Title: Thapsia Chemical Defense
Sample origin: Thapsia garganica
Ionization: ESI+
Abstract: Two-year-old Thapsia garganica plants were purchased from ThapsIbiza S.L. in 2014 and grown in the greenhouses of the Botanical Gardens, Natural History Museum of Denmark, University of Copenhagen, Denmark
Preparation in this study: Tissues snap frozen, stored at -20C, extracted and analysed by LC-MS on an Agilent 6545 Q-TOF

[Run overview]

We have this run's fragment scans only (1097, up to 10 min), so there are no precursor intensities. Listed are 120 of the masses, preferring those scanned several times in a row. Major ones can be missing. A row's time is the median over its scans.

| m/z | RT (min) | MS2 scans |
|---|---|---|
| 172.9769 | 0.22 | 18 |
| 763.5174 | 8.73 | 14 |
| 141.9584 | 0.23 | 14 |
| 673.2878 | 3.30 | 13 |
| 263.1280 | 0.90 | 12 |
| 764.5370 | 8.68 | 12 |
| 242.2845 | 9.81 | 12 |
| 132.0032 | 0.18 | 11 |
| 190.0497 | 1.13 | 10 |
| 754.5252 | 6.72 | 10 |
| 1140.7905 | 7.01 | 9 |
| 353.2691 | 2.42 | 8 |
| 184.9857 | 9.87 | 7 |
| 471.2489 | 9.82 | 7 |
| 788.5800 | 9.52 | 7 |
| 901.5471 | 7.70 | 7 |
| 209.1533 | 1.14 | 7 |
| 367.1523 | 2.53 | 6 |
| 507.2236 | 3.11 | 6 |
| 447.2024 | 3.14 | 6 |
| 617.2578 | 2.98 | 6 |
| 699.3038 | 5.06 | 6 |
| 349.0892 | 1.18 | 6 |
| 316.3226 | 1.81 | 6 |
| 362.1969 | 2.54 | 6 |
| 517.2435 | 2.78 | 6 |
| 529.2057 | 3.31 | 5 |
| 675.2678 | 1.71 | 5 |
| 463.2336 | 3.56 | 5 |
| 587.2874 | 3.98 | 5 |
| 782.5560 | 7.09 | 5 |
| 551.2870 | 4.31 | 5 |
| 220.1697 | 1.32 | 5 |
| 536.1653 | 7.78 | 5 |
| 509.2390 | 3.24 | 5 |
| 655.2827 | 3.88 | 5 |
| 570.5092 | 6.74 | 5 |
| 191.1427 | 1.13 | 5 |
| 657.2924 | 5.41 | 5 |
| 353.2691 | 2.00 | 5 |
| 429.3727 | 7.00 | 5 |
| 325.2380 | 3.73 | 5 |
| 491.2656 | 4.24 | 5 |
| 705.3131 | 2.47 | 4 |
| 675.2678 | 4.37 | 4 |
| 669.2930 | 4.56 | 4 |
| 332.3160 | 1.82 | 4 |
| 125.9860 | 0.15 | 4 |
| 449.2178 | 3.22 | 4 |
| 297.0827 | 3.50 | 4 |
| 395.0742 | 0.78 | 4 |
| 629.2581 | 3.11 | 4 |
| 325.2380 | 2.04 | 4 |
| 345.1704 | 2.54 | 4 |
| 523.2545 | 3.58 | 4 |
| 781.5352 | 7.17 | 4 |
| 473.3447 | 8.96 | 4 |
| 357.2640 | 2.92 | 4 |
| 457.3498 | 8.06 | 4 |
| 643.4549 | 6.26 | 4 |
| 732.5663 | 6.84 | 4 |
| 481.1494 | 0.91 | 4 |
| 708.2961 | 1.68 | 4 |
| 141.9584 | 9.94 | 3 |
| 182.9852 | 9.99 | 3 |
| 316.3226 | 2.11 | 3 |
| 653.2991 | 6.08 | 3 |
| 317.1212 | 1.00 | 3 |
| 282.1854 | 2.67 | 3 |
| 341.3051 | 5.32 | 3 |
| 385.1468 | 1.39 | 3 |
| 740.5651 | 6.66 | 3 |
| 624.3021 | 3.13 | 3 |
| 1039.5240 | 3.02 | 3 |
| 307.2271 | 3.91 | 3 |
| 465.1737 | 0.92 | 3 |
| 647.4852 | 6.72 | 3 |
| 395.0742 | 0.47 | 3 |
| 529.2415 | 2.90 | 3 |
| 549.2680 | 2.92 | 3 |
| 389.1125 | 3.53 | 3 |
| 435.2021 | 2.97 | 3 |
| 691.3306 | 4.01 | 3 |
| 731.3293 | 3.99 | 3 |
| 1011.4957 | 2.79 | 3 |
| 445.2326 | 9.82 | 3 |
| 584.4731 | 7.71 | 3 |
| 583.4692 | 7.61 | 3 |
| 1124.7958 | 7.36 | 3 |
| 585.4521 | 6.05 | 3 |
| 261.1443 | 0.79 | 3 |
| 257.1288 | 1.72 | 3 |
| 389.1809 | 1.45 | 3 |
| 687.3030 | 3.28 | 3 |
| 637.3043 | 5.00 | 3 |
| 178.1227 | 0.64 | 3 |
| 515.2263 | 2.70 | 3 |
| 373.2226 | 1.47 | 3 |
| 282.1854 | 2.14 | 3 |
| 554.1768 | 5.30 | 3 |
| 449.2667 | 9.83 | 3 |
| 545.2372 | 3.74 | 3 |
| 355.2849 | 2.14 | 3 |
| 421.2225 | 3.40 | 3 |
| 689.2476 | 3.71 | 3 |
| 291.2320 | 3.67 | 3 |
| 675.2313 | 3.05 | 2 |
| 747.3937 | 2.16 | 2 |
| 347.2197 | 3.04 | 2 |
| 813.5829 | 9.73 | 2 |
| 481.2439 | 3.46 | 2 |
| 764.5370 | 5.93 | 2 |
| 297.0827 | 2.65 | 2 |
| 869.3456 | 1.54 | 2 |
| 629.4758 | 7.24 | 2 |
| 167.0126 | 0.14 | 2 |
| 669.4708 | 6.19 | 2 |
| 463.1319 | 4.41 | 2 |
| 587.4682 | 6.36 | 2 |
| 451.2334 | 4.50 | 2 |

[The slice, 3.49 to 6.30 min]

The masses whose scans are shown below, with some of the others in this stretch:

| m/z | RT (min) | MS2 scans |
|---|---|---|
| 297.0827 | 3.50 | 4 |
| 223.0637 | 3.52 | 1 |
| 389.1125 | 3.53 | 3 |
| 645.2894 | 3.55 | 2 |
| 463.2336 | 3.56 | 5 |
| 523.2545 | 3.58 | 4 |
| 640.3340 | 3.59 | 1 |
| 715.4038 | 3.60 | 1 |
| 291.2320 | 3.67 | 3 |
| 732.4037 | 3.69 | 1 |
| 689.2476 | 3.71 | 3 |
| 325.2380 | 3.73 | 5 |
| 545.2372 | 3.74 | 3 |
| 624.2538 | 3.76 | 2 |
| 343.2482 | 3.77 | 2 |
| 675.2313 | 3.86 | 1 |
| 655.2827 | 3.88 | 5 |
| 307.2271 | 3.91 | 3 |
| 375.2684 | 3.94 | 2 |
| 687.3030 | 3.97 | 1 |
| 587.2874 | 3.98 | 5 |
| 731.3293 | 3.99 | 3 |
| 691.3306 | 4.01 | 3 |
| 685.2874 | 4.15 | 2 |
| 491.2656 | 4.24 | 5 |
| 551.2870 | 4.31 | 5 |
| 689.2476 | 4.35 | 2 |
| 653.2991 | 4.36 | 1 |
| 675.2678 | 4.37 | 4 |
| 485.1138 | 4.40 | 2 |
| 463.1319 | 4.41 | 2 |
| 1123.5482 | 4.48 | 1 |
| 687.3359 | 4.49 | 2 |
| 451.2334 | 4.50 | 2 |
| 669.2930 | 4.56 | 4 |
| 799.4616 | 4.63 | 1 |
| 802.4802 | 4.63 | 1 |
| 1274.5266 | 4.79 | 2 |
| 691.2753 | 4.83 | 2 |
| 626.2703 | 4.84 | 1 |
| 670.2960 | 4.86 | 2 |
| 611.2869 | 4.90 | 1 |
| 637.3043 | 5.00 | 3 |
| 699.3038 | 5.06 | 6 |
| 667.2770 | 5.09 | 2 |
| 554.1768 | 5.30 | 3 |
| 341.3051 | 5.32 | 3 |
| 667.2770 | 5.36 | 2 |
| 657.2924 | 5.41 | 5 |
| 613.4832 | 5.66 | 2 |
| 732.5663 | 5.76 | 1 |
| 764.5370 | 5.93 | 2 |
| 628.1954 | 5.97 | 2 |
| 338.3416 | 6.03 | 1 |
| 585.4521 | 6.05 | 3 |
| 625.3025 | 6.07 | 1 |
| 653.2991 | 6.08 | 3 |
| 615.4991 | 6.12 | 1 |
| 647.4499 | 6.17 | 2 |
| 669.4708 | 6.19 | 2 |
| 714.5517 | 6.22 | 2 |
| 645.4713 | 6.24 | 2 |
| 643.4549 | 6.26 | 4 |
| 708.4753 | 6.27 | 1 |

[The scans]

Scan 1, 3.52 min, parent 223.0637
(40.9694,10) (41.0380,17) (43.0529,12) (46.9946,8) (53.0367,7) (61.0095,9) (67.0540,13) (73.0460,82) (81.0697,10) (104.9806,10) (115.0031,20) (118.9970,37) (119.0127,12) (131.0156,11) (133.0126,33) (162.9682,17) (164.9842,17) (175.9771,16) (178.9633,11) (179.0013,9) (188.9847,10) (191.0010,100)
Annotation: Fragments with one fitting formula: 81.0697 C6H9+, 67.0540 C5H7+, 41.0380 C3H5+.

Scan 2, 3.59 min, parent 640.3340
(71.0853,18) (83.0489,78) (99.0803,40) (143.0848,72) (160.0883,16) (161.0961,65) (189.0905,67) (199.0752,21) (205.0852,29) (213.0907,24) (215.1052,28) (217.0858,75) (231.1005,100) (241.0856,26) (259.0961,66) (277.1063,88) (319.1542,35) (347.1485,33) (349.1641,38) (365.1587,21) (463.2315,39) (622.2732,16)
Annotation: C32H50NO12+; most likely C32H46O12 as [M+NH4]+. No structure assigned. Likely class: Carboxylic acids and derivatives.
Annotated peaks:
- 463.2315 = C25H35O8+
- 365.1587 = C19H25O7+
- 349.1641 = C19H25O6+
- 347.1485 = C19H23O6+
- 319.1542 = C18H23O5+
- 277.1063 = C15H17O5+
- 259.0961 = C15H15O4+
- 241.0856 = C15H13O3+
- 231.1005 = C14H15O3+
- 217.0858 = C13H13O3+
- 215.1052 = C14H15O2+
- 213.0907 = C14H13O2+
- 205.0852 = C12H13O3+
- 199.0752 = C13H11O2+
- 189.0905 = C12H13O2+
- 161.0961 = C11H13O+
- 160.0883 = C11H12O+•
- 143.0848 = C11H11+
- 99.0803 = C6H11O+
- 83.0489 = C5H7O+
- 71.0853 = C5H11+
Possible structures for C32H46O12 [M+NH4]+ (probability):
- thapsigargicin, CC=C(C)C(=O)OC1C(C)=C2C(C1OC(=O)CCCCC)C(C)(OC(C)=O)CC(OC(=O)CCC)C1(O)C2OC(=O)C1(C)O (0.43)
- CC=C(C)C(=O)OC1C(C)=C2C(C1OC(=O)CCCC)C(C)(OC(C)=O)CC(OC(=O)C(C)CC)C1(O)C2OC(=O)C1(C)O (0.07)
- none of these (0.50)

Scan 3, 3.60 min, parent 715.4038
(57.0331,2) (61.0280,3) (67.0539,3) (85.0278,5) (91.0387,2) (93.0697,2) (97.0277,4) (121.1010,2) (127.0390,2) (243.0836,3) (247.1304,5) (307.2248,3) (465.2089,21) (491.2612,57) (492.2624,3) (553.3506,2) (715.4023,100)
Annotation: C38H60NaO11+; most likely C38H60O11 as [M+Na]+. No structure assigned.
Annotated peaks:
- 715.4023 = precursor
- 243.0836 = C9H16NaO6+
- 121.1010 = C9H13+
- 97.0277 = C5H5O2+
- 85.0278 = C4H5O2+
- 67.0539 = C5H7+
- 61.0280 = C2H5O2+
- 57.0331 = C3H5O+

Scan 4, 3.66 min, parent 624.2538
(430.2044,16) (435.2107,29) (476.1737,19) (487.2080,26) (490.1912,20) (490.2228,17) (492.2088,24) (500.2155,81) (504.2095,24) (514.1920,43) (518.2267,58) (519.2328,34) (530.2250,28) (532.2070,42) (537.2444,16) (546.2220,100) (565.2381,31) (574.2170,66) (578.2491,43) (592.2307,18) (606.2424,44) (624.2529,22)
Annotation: Ranked ion formulas (unconfirmed): C32H38N3O10+, score 0.28. Neutral losses: H2O to 606.2424, CH2O2 to 578.2491, C5H8O4 to 492.2088.

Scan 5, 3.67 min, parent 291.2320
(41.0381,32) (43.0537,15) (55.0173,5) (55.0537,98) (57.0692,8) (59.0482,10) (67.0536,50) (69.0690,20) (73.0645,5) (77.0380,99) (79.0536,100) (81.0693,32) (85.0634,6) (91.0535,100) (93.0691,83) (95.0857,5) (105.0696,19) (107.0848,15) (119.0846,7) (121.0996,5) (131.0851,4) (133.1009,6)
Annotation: C19H31O2+; most likely C19H30O2 as [M+H]+. No structure assigned.
Annotated peaks:
- 133.1009 = C10H13+
- 131.0851 = C10H11+
- 119.0846 = C9H11+
- 107.0848 = C8H11+
- 105.0696 = C8H9+
- 95.0857 = C7H11+
- 93.0691 = C7H9+
- 91.0535 = C7H7+
- 85.0634 = C5H9O+
- 81.0693 = C6H9+
- 79.0536 = C6H7+
- 77.0380 = C6H5+
- 73.0645 = C4H9O+
- 69.0690 = C5H9+
- 67.0536 = C5H7+
- 59.0482 = C3H7O+
- 57.0692 = C4H9+
- 55.0537 = C4H7+
- 55.0173 = C3H3O+
- 43.0537 = C3H7+
- 41.0381 = C3H5+

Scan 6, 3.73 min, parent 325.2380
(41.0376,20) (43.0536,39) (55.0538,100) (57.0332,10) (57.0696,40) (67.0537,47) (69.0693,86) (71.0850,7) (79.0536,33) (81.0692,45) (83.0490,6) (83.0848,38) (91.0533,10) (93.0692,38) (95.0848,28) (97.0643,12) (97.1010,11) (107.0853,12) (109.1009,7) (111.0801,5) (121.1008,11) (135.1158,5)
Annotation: Composition C19H33O4+; not identified further.
Annotated peaks:
- 135.1158 = C10H15+
- 121.1008 = C9H13+
- 111.0801 = C7H11O+
- 109.1009 = C8H13+
- 107.0853 = C8H11+
- 97.1010 = C7H13+
- 97.0643 = C6H9O+
- 95.0848 = C7H11+
- 93.0692 = C7H9+
- 91.0533 = C7H7+
- 83.0848 = C6H11+
- 83.0490 = C5H7O+
- 81.0692 = C6H9+
- 79.0536 = C6H7+
- 71.0850 = C5H11+
- 69.0693 = C5H9+
- 67.0537 = C5H7+
- 57.0696 = C4H9+
- 57.0332 = C3H5O+
- 55.0538 = C4H7+
- 43.0536 = C3H7+
- 41.0376 = C3H5+

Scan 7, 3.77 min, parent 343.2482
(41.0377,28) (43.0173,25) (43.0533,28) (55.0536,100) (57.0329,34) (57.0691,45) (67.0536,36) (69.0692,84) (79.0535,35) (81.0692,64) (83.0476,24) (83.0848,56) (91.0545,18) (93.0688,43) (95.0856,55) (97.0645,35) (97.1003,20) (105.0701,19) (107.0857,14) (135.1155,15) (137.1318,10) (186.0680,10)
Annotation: C19H35O5+; most likely C19H34O5 as [M+H]+. No structure assigned. This scan alone may not settle the call.
Annotated peaks:
- 137.1318 = C10H17+
- 135.1155 = C10H15+
- 107.0857 = C8H11+
- 105.0701 = C8H9+
- 97.1003 = C7H13+
- 97.0645 = C6H9O+
- 95.0856 = C7H11+
- 93.0688 = C7H9+
- 91.0545 = C7H7+
- 83.0848 = C6H11+
- 81.0692 = C6H9+
- 79.0535 = C6H7+
- 69.0692 = C5H9+
- 67.0536 = C5H7+
- 57.0691 = C4H9+
- 57.0329 = C3H5O+
- 55.0536 = C4H7+
- 43.0533 = C3H7+
- 43.0173 = C2H3O+
- 41.0377 = C3H5+

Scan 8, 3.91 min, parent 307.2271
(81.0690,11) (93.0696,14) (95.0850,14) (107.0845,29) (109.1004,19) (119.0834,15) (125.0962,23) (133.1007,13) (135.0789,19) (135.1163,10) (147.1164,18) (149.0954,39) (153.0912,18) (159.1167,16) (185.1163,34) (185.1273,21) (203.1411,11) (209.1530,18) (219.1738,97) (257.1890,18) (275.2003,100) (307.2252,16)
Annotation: Composition C19H31O3+; not identified further.
Annotated peaks:
- 307.2252 = precursor
- 275.2003 = C18H27O2+ (CH4O lost)
- 257.1890 = C18H25O+
- 219.1738 = C15H23O+ (C4H8O2 lost)
- 209.1530 = C13H21O2+ (C6H10O lost)
- 203.1411 = C14H19O+
- 185.1163 = C10H17O3+
- 159.1167 = C12H15+
- 153.0912 = C9H13O2+
- 149.0954 = C10H13O+
- 147.1164 = C11H15+
- 135.1163 = C10H15+
- 135.0789 = C9H11O+
- 133.1007 = C10H13+
- 125.0962 = C8H13O+
- 109.1004 = C8H13+
- 107.0845 = C8H11+
- 95.0850 = C7H11+
- 93.0696 = C7H9+
- 81.0690 = C6H9+

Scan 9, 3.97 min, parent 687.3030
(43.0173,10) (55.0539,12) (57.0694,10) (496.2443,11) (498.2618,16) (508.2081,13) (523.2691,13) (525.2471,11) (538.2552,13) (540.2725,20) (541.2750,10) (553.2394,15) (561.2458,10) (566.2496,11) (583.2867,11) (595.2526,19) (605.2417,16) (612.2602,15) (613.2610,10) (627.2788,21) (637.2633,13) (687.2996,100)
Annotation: Tentative composition C37H43N4O9+. This scan alone may not settle the call.
Annotated peaks:
- 687.2996 = precursor
- 637.2633 = C36H37N4O7+
- 627.2788 = C35H39N4O7+ (C2H4O2 lost)
- 613.2610 = C34H37N4O7+ (C3H6O2 lost)
- 612.2602 = C36H38NO8+ (CH5N3O lost)
- 605.2417 = C35H33N4O6+
- 595.2526 = C34H35N4O6+ (C3H8O3 lost)
- 57.0694 = C4H9+
- 55.0539 = C4H7+
- 43.0173 = C2H3O+

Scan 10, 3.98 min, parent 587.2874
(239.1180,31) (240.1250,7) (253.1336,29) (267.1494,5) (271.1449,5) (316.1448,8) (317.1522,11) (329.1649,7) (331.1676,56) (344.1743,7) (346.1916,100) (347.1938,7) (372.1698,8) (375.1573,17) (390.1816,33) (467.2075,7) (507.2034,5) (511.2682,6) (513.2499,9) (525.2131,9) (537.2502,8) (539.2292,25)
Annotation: C33H39N4O6+; most likely C33H38N4O6 as [M+H]+. No structure assigned. Likely class: Tetrapyrroles and derivatives.
Annotated peaks:
- 539.2292 = C31H31N4O5+
- 537.2502 = C32H33N4O4+
- 525.2131 = C30H29N4O5+
- 513.2499 = C30H33N4O4+ (C3H6O2 lost)
- 511.2682 = C31H35N4O3+ (C2H4O3 lost)
- 507.2034 = C30H27N4O4+
- 467.2075 = C28H27N4O3+
- 375.1573 = C24H23O4+
- 372.1698 = C23H22N3O2+
- 346.1916 = C22H24N3O+
- 344.1743 = C22H22N3O+
- 331.1676 = C23H23O2+
- 329.1649 = C22H21N2O+
- 317.1522 = C22H21O2+
- 316.1448 = C20H18N3O+
- 271.1449 = C16H19N2O2+
- 267.1494 = C17H19N2O+
- 253.1336 = C16H17N2O+
- 239.1180 = C15H15N2O+
Possible structures for C33H38N4O6 [M+H]+ (probability):
- CCC1=C(C)C(=Cc2[nH]c(C=C3N=C(C=C4NC(=O)C(C)=C4CC)C(C)=C3CCC(=O)O)c(CCC(=O)O)c2C)NC1=O (0.07)
- CCC1=C(C)C(=O)NC1=CC1=NC(=Cc2[nH]c(C=C3NC(=O)C(C)=C3CC)c(C)c2CCC(=O)O)C(CCC(=O)O)=C1C (0.05)
- none of these (0.88)

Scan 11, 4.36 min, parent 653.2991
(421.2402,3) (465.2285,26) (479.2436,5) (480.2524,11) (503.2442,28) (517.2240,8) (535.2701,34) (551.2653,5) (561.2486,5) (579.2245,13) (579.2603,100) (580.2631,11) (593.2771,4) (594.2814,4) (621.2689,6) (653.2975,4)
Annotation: C37H41N4O7+; most likely C37H40N4O7 as [M+H]+. No structure assigned. Likely class: Tetrapyrroles and derivatives.
Annotated peaks:
- 653.2975 = precursor
- 621.2689 = C36H37N4O6+ (CH4O lost)
- 579.2603 = C34H35N4O5+ (C3H6O2 lost)
- 579.2245 = C33H31N4O6+ (C4H10O lost)
- 561.2486 = C34H33N4O4+ (C3H8O3 lost)
- 551.2653 = C33H35N4O4+
- 480.2524 = C32H34NO3+
Possible structures for C37H40N4O7 [M+H]+ (probability):
- C=Cc1c(C)c2cc3nc(c4c5nc(cc6[nH]c(cc1[nH]2)c(C)c6CC)C(C)=C5C(=O)OC4(OC)C(=O)OC)C(CCC(=O)OC)C3C (0.15)
- C=Cc1c2[nH]c(c1C)C=C1N=C(C(=C(O)C(=O)OC)C3=NC(=CC4=NC(=C2)C(C)=C4CC)C(C)=C3C(=O)OC)C(CCC(=O)OC)C1C (0.15)
- CCC1=C(C=O)c2cc3[nH]c(cc4nc(c5c6[nH]c(cc1n2)c(C)c6C(=O)C5(OC)C(=O)OC)C(CCC(=O)OC)C4C)c(C)c3CC (in silico) (0.03)
- none of these (0.67)

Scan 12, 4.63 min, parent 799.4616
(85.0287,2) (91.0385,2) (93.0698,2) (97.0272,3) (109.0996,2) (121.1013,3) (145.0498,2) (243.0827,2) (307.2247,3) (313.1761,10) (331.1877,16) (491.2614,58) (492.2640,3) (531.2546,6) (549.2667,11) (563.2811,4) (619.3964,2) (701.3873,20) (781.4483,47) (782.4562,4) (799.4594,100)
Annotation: C43H68NaO12+; most likely C43H68O12 as [M+Na]+. No structure assigned.
Annotated peaks:
- 799.4594 = precursor
- 781.4483 = C43H66NaO11+ (H2O lost)
- 313.1761 = C18H26NaO3+
- 243.0827 = C9H16NaO6+
- 121.1013 = C9H13+
- 97.0272 = C5H5O2+

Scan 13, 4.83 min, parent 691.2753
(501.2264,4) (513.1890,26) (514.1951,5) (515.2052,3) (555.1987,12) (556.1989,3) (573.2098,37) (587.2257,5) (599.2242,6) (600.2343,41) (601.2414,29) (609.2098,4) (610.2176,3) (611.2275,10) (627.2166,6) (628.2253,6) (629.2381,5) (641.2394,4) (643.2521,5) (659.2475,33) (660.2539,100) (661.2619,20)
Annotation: C37H40N4NaO8+; most likely C37H40N4O8 as [M+Na]+. No structure assigned. Another ion of the same compound would help confirm this.
Annotated peaks:
- 661.2619 = C36H38N4NaO7+ (CH2O lost)
- 660.2539 = C36H37N4NaO7+•
- 659.2475 = C36H36N4NaO7+ (CH4O lost)
- 643.2521 = C36H36N4NaO6+ (CH4O2 lost)

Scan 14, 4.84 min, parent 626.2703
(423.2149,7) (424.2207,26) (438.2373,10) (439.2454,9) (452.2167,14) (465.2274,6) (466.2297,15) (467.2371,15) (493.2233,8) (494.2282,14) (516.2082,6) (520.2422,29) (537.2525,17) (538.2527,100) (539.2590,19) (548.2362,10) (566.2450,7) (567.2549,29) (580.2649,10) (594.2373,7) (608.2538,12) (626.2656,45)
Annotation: Tentative composition C35H37N4O7+. The selected precursor is its M+1 isotope peak.

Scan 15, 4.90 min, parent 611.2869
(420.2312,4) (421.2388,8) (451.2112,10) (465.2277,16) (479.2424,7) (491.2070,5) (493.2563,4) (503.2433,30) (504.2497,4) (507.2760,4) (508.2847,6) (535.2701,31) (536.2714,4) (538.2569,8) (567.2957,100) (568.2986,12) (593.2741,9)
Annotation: C35H39N4O6+; most likely C35H38N4O6 as [M+H]+. No structure assigned. Likely class: Tetrapyrroles and derivatives.
Annotated peaks:
- 593.2741 = C35H37N4O5+ (H2O lost)
- 567.2957 = C34H39N4O4+ (CO2 lost)
- 538.2569 = C34H36NO5+ (CH3N3O lost)
- 535.2701 = C33H35N4O3+ (C2H4O3 lost)
- 508.2847 = C34H38NO3+
- 491.2070 = C30H27N4O3+
- 479.2424 = C30H31N4O2+
- 465.2277 = C29H29N4O2+
Possible structures for C35H38N4O6 [M+H]+ (probability):
- CCC1c2cc3[nH]c4c(c3C)C(=O)C(C(=O)O)c4c3nc(cc4[nH]c(cc(n2)C1C)c(C(C)=O)c4C)C(C)C3CCC(=O)OC (0.19)
- CCC1c2cc3[nH]c4c(c3C)C(=O)C(C(=O)OC)c4c3nc(cc4[nH]c(cc(n2)C1C)c(C(C)=O)c4C)C(C)C3CCC(=O)O (0.04)
- none of these (0.77)

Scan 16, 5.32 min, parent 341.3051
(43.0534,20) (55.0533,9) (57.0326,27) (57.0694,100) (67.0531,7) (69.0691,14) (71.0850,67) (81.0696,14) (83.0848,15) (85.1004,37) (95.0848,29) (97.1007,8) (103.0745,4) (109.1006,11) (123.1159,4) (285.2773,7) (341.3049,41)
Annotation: Likely the lipid MG 18:0 (C21H42O4, [M+H-H2O]+).
Annotated peaks:
- 341.3049 = precursor
- 285.2773 = C18H37O2+ (C3H4O lost)
- 109.1006 = C8H13+
- 103.0745 = C5H11O2+
- 97.1007 = C7H13+
- 95.0848 = C7H11+
- 85.1004 = C6H13+
- 83.0848 = C6H11+
- 81.0696 = C6H9+
- 71.0850 = C5H11+
- 69.0691 = C5H9+
- 67.0531 = C5H7+
- 57.0694 = C4H9+
- 57.0326 = C3H5O+
- 55.0533 = C4H7+
- 43.0534 = C3H7+

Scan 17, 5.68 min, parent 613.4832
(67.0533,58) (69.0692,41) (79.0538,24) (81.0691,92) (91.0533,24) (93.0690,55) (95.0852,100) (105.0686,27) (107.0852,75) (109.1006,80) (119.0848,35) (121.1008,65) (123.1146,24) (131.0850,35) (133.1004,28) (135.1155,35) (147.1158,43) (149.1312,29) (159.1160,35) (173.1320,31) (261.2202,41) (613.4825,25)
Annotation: Composition C39H65O5+; not identified further. Likely class: Glycerolipids.
Annotated peaks:
- 613.4825 = precursor
- 261.2202 = C18H29O+
- 173.1320 = C13H17+
- 159.1160 = C12H15+
- 149.1312 = C11H17+
- 147.1158 = C11H15+
- 135.1155 = C10H15+
- 133.1004 = C10H13+
- 131.0850 = C10H11+
- 121.1008 = C9H13+
- 119.0848 = C9H11+
- 109.1006 = C8H13+
- 107.0852 = C8H11+
- 105.0686 = C8H9+
- 95.0852 = C7H11+
- 93.0690 = C7H9+
- 91.0533 = C7H7+
- 81.0691 = C6H9+
- 79.0538 = C6H7+
- 69.0692 = C5H9+
- 67.0533 = C5H7+

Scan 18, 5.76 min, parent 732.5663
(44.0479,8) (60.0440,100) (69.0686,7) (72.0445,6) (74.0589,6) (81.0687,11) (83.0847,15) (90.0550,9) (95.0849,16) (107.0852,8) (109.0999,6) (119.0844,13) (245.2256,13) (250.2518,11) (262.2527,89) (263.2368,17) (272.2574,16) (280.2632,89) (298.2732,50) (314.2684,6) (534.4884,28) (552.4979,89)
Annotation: C40H78NO10+; most likely C40H77NO10 as [M+H]+. No structure assigned. Likely class: Sphingolipids.
Annotated peaks:
- 552.4979 = C34H66NO4+
- 534.4884 = C34H64NO3+
- 314.2684 = C18H36NO3+
- 298.2732 = C18H36NO2+
- 280.2632 = C18H34NO+
- 272.2574 = C16H34NO2+
- 263.2368 = C18H31O+
- 262.2527 = C18H32N+
- 250.2518 = C17H32N+
- 245.2256 = C18H29+
- 119.0844 = C9H11+
- 109.0999 = C8H13+
- 107.0852 = C8H11+
- 95.0849 = C7H11+
- 90.0550 = C3H8NO2+
- 83.0847 = C6H11+
- 81.0687 = C6H9+
- 74.0589 = C3H8NO+
- 72.0445 = C3H6NO+
- 69.0686 = C5H9+
- 60.0440 = C2H6NO+

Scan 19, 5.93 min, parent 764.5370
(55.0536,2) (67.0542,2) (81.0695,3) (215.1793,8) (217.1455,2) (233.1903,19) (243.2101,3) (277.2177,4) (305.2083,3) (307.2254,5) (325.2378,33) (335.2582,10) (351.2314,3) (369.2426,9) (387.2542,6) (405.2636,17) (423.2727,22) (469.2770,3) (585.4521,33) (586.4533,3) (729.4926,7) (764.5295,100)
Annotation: Fragments with one fitting formula: 81.0695 C6H9+, 67.0542 C5H7+, 55.0536 C4H7+.

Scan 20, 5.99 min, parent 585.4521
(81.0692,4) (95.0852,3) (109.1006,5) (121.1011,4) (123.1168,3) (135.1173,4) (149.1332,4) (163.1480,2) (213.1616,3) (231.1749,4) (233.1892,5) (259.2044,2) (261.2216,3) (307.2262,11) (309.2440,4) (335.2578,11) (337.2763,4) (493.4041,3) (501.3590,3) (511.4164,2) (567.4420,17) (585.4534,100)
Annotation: Composition C37H61O5+; not identified further. Likely class: Glycerolipids.
Annotated peaks:
- 585.4534 = precursor
- 567.4420 = C37H59O4+ (H2O lost)
- 511.4164 = C34H55O3+ (C3H6O2 lost)
- 501.3590 = C31H49O5+ (C6H12 lost)
- 493.4041 = C34H53O2+ (C3H8O3 lost)
- 335.2578 = C21H35O3+
- 307.2262 = C19H31O3+
- 261.2216 = C18H29O+
- 259.2044 = C18H27O+
- 233.1892 = C16H25O+
- 231.1749 = C16H23O+
- 213.1616 = C16H21+
- 163.1480 = C12H19+
- 149.1332 = C11H17+
- 135.1173 = C10H15+
- 123.1168 = C9H15+
- 121.1011 = C9H13+
- 109.1006 = C8H13+
- 95.0852 = C7H11+
- 81.0692 = C6H9+

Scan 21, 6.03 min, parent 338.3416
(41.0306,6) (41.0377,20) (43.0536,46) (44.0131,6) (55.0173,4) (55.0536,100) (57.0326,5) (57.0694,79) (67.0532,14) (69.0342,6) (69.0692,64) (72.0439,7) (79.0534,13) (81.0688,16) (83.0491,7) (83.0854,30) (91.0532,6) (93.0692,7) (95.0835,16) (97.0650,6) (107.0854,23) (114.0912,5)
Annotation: Composition C22H44NO+; not identified further. Likely class: Fatty Acyls.
Annotated peaks:
- 114.0912 = C6H12NO+
- 107.0854 = C8H11+
- 97.0650 = C6H9O+
- 93.0692 = C7H9+
- 91.0532 = C7H7+
- 83.0854 = C6H11+
- 83.0491 = C5H7O+
- 81.0688 = C6H9+
- 79.0534 = C6H7+
- 72.0439 = C3H6NO+
- 69.0692 = C5H9+
- 69.0342 = C4H5O+
- 67.0532 = C5H7+
- 57.0694 = C4H9+
- 57.0326 = C3H5O+
- 55.0536 = C4H7+
- 44.0131 = CH2NO+
- 43.0536 = C3H7+
- 41.0377 = C3H5+

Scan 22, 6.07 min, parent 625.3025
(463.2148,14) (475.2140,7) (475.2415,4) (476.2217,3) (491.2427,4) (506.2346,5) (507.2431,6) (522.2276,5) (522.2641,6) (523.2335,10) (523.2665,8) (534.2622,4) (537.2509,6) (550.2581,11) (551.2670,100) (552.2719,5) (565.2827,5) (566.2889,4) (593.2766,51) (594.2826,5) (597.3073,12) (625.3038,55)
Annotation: C36H41N4O6+; most likely C36H40N4O6 as [M+H]+. No structure assigned. Likely class: Tetrapyrroles and derivatives.
Annotated peaks:
- 625.3038 = precursor
- 597.3073 = C35H41N4O5+ (CO lost)
- 593.2766 = C35H37N4O5+ (CH4O lost)
- 565.2827 = C34H37N4O4+ (C2H4O2 lost)
- 551.2670 = C33H35N4O4+ (C3H6O2 lost)
- 550.2581 = C35H36NO5+ (CH5N3O lost)
- 537.2509 = C32H33N4O4+ (C4H8O2 lost)
- 523.2665 = C32H35N4O3+
- 523.2335 = C31H31N4O4+
- 522.2641 = C34H36NO4+
- 522.2276 = C33H32NO5+
- 506.2346 = C33H32NO4+
Possible structures for C36H40N4O6 [M+H]+ (probability):
- CCC1c2cc3[nH]c4c(c3C)C(=O)C(C(=O)OC)c4c3nc(cc4[nH]c(cc(n2)C1C)c(C(C)=O)c4C)C(C)C3CCC(=O)OC (0.08)
- COC(=O)CCC1=C(C)c2cc3[nH]c(cc3C)cc3[nH]c(cc4nc(cc1n2)C(CCC(=O)OC)=C4C)c(CCC(=O)OC)c3C (0.04)
- none of these (0.88)

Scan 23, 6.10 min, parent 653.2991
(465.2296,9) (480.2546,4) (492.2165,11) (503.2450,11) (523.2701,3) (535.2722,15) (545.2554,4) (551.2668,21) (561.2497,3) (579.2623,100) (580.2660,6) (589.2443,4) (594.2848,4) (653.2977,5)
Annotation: C37H41N4O7+; most likely C37H40N4O7 as [M+H]+. No structure assigned. Likely class: Tetrapyrroles and derivatives.
Annotated peaks:
- 653.2977 = precursor
- 579.2623 = C34H35N4O5+ (C3H6O2 lost)
- 551.2668 = C33H35N4O4+
- 535.2722 = C33H35N4O3+
- 492.2165 = C32H30NO4+
Possible structures for C37H40N4O7 [M+H]+ (probability):
- C=Cc1c(C)c2cc3nc(c4c5nc(cc6[nH]c(cc1[nH]2)c(C)c6CC)C(C)=C5C(=O)OC4(OC)C(=O)OC)C(CCC(=O)OC)C3C (0.25)
- C=Cc1c2[nH]c(c1C)C=C1N=C(C(=C(O)C(=O)OC)C3=NC(=CC4=NC(=C2)C(C)=C4CC)C(C)=C3C(=O)OC)C(CCC(=O)OC)C1C (0.24)
- CCC1=C(C=O)c2cc3[nH]c(cc4nc(c5c6[nH]c(cc1n2)c(C)c6C(=O)C5(OC)C(=O)OC)C(CCC(=O)OC)C4C)c(C)c3CC (in silico) (0.03)
- none of these (0.48)

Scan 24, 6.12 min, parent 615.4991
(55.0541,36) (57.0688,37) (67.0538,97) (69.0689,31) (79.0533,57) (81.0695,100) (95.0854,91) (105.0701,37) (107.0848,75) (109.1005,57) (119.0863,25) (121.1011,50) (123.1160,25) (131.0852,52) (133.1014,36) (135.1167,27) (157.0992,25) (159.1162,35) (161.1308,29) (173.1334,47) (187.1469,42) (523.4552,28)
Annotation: C39H67O5+; most likely C39H66O5 as [M+H]+. No structure assigned. Likely class: Glycerolipids. This scan alone may not settle the call.
Annotated peaks:
- 187.1469 = C14H19+
- 159.1162 = C12H15+
- 135.1167 = C10H15+
- 133.1014 = C10H13+
- 131.0852 = C10H11+
- 123.1160 = C9H15+
- 121.1011 = C9H13+
- 119.0863 = C9H11+
- 109.1005 = C8H13+
- 107.0848 = C8H11+
- 105.0701 = C8H9+
- 95.0854 = C7H11+
- 81.0695 = C6H9+
- 79.0533 = C6H7+
- 69.0689 = C5H9+
- 67.0538 = C5H7+
- 57.0688 = C4H9+
- 55.0541 = C4H7+

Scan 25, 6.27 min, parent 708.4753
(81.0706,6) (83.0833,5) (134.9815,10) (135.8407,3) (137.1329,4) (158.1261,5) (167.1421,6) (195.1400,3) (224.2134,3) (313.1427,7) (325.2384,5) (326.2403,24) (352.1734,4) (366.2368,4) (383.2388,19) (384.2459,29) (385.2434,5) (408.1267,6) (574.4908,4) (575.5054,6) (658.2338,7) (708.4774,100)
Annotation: Fragments with one fitting formula: 137.1329 C10H17+, 81.0706 C6H9+.

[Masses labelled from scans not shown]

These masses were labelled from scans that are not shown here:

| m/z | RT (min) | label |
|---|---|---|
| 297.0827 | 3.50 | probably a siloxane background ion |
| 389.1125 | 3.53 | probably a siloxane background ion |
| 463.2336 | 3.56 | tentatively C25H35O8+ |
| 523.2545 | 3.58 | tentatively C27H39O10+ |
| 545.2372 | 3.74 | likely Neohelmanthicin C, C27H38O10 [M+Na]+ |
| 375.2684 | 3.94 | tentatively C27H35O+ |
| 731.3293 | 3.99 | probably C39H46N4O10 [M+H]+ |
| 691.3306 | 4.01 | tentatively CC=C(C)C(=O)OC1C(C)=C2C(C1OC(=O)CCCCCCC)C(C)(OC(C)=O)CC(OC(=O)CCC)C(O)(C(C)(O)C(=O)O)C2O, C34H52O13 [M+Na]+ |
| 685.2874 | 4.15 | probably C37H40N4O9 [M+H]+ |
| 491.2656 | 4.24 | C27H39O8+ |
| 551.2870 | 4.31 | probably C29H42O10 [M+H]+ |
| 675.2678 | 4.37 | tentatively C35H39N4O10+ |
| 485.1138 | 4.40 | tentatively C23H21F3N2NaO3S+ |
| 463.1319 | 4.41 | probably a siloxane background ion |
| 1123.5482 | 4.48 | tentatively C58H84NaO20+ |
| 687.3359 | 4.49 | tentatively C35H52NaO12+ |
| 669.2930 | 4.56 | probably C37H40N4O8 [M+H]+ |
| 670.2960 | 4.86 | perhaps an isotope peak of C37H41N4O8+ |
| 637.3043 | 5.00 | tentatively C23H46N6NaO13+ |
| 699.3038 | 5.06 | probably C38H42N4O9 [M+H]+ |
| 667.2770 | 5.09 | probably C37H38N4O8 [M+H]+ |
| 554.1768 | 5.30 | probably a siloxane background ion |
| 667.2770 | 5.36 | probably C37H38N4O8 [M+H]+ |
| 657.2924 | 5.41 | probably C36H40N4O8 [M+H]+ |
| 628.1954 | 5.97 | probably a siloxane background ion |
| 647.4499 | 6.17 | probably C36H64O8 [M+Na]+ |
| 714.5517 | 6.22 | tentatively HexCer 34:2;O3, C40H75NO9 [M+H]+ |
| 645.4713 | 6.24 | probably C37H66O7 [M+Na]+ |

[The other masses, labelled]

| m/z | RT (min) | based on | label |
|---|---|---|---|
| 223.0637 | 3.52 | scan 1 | unassigned |
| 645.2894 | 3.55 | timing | probably [M+Na]+ of the molecule that gives 640.3340 (C32H46O12) |
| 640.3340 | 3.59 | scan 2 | probably C32H46O12 [M+NH4]+ |
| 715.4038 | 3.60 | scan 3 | probably C38H60O11 [M+Na]+ |
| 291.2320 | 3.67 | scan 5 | probably C19H30O2 [M+H]+ |
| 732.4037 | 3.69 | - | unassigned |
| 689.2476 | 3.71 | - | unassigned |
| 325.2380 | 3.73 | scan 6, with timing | probably [M+H-H2O]+ of the molecule that gives 343.2482 (C19H34O5) |
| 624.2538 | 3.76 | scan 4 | unassigned |
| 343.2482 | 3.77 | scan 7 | probably C19H34O5 [M+H]+ |
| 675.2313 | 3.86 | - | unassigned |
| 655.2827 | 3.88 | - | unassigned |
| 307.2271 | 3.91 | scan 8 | C19H31O3+ |
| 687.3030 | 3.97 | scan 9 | tentatively C37H43N4O9+ |
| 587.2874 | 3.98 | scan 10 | probably C33H38N4O6 [M+H]+ |
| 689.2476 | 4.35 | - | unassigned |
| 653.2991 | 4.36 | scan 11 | probably C37H40N4O7 [M+H]+ |
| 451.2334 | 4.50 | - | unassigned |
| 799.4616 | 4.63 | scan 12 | probably C43H68O12 [M+Na]+ |
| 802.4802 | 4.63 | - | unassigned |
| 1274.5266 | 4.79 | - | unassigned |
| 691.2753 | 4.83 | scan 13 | probably C37H40N4O8 [M+Na]+ |
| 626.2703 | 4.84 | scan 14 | perhaps an isotope peak of C35H37N4O7+ |
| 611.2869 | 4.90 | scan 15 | probably C35H38N4O6 [M+H]+ |
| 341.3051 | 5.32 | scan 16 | likely MG 18:0, C21H42O4 [M+H-H2O]+ |
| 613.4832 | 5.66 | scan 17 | C39H65O5+ |
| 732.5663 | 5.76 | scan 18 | probably C40H77NO10 [M+H]+ |
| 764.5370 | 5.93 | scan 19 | unassigned |
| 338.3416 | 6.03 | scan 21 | C22H44NO+ |
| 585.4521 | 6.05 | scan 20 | C37H61O5+ |
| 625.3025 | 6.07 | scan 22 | probably C36H40N4O6 [M+H]+ |
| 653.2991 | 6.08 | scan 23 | probably C37H40N4O7 [M+H]+ |
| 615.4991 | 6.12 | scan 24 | probably C39H66O5 [M+H]+ |
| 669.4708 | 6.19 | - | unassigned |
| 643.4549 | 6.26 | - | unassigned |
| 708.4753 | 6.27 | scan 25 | unassigned |

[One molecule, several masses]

- At 3.59 min, 2 masses probably come from one molecule, C32H46O12: 640.3340 [M+NH4]+ and 645.2894 [M+Na]+.
- At 3.77 min, 2 masses probably come from one molecule, C19H34O5: 343.2482 [M+H]+ and 325.2380 [M+H-H2O]+.